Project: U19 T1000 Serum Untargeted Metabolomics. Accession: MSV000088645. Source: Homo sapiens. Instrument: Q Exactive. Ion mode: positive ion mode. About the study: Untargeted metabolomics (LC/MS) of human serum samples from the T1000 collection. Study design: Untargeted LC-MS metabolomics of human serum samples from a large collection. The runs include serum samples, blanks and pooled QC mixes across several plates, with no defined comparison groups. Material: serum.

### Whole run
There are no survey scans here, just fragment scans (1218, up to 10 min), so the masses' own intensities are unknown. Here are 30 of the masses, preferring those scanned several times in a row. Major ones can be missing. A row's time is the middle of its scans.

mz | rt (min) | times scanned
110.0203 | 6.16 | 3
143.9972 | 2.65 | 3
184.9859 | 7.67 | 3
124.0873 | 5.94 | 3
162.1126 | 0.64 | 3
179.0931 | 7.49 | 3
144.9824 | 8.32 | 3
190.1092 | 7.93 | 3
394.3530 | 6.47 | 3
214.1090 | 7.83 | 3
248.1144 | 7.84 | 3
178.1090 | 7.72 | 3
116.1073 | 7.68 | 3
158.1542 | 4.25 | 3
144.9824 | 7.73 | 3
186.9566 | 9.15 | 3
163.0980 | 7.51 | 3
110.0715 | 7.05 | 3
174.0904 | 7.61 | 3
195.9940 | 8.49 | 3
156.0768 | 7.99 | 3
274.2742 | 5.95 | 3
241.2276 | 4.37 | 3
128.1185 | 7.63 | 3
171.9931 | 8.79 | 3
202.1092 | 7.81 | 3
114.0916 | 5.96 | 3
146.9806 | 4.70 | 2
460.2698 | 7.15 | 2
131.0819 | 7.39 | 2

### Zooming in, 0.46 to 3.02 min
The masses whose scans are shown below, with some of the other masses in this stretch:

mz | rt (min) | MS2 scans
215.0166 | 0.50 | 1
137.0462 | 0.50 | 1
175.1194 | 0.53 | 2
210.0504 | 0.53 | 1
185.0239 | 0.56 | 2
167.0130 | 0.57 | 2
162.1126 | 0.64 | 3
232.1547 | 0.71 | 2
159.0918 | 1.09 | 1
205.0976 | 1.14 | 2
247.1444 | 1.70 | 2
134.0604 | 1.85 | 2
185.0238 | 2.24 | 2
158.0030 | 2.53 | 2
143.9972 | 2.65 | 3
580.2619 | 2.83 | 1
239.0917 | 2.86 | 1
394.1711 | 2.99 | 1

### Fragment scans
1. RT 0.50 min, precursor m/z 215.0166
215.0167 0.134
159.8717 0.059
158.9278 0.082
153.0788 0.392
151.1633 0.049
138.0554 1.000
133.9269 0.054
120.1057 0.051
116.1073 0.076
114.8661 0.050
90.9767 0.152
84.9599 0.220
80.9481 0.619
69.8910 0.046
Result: Likely inorganic or metal-containing ion. This scan alone may not settle the call. Estimated probability 0.78.

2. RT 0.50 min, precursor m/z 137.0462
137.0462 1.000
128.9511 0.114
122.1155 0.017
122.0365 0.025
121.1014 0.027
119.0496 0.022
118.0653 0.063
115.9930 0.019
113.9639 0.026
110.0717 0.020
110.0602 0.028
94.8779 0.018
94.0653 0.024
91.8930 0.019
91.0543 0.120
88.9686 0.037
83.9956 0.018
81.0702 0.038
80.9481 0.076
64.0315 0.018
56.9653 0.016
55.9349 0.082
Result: Composition C5H5N4O+; not identified further. This scan alone may not settle the call.

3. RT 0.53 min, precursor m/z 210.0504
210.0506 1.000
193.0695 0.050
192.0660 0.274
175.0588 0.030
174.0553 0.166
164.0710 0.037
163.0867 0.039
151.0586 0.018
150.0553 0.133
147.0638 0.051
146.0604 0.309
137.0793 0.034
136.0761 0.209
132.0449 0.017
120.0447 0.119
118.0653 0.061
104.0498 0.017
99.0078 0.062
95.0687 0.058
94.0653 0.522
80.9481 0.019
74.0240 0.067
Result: Small ions: 99.0078 C4H3O3+, 74.0240 C2H4NO2+. Formula: undetermined. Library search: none.

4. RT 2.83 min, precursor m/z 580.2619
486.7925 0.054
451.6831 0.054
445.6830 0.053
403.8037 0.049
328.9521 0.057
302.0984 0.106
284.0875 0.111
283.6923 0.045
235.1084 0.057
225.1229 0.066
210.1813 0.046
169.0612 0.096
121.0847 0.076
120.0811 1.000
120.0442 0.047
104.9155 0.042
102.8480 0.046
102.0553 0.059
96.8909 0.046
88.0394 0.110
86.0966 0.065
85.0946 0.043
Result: C26H38N5O10+; most likely C26H37N5O10 as [M+H]+. No structure assigned. Estimated probability 0.95.
Assigned peaks:
  86.0966 C5H12N+
  88.0394 C3H6NO2+
  102.0553 C4H8NO2+
  120.0442 C7H6NO+
  120.0811 C8H10N+
  169.0612 C7H9N2O3+
  225.1229 C11H17N2O3+
  235.1084 C12H15N2O3+
  284.0875 C11H14N3O6+
  302.0984 C11H16N3O7+
Structure candidates for C26H37N5O10 [M+H]+, most likely first:
  CC(C)CC(NC(=O)C(Cc1ccccc1)NC(=O)C(CC(=O)O)NC(=O)CNC(=O)C(N)CCC(=O)O)C(=O)O (in silico): 0.06
  CCC(C)C(NC(=O)C(Cc1ccccc1)NC(=O)C(CC(=O)O)NC(=O)CNC(=O)C(N)CCC(=O)O)C(=O)O (in silico): 0.04
  not listed: 0.90

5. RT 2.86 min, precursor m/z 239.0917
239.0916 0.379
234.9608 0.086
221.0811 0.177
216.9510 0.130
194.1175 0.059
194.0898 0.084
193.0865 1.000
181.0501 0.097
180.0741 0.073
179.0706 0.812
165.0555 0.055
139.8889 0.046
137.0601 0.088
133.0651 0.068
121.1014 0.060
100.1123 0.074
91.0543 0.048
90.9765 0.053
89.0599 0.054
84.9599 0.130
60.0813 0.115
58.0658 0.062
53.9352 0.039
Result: C12H15O5+; most likely C12H14O5 as [M+H]+. No structure assigned. Estimated probability 0.94.
Assigned peaks:
  89.0599 C4H9O2+
  91.0543 C7H7+
  121.1014 C9H13+
  133.0651 C9H9O+
  137.0601 C8H9O2+
  165.0555 C9H9O3+
  179.0706 C10H11O3+
  181.0501 C9H9O4+
  193.0865 C11H13O3+
  221.0811 C12H13O4+
  239.0916 C12H15O5+ precursor
Structure candidates for C12H14O5 [M+H]+, most likely first:
  3-carboxy-4-methyl-5-propylene-2-furanpropanoic acid, CC=Cc1oc(CCC(=O)O)c(C(=O)O)c1C: 0.18
  3,4-dimethyl-5-carboxyethyl-2-furanacrylic acid, Cc1c(C=CC(=O)O)oc(CCC(=O)O)c1C: 0.14
  CC1=CC(=O)C(CC(=O)O)(CC(=O)O)C(C)=C1: 0.04
  CC1=CC=C(C)C(CC(=O)O)(CC(=O)O)C1=O: 0.03
  not listed: 0.61

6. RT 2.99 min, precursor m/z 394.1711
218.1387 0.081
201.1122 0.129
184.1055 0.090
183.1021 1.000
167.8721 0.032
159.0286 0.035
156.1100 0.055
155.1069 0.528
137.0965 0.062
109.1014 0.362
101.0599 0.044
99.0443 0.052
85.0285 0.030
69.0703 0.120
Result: C16H28NO10+; most likely C16H24O10 as [M+NH4]+. No structure assigned. Estimated probability 0.94.
Assigned peaks:
  69.0703 C5H9+
  99.0443 C5H7O2+
  101.0599 C5H9O2+
  109.1014 C8H13+
  137.0965 C9H13O+
  155.1069 C9H15O2+
  183.1021 C10H15O3+
  201.1122 C10H17O4+
  218.1387 C10H20NO4+

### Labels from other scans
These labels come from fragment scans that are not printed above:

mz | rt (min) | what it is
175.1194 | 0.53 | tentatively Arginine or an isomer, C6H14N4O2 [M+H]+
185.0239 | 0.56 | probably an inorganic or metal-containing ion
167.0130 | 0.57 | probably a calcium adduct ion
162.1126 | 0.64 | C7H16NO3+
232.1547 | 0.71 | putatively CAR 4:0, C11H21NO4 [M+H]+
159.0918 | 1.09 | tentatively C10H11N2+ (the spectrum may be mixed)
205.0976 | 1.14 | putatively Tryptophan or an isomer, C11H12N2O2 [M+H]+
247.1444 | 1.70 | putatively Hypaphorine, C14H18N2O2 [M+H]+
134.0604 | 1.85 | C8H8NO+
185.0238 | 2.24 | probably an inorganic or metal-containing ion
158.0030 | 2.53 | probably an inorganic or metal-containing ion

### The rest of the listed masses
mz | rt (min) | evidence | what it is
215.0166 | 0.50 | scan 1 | probably an inorganic or metal-containing ion
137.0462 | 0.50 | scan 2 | probably C5H5N4O+
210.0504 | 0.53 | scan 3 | unknown
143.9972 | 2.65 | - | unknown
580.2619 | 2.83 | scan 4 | probably C26H37N5O10 [M+H]+
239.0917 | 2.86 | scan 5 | probably C12H14O5 [M+H]+
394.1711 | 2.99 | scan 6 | probably C16H24O10 [M+NH4]+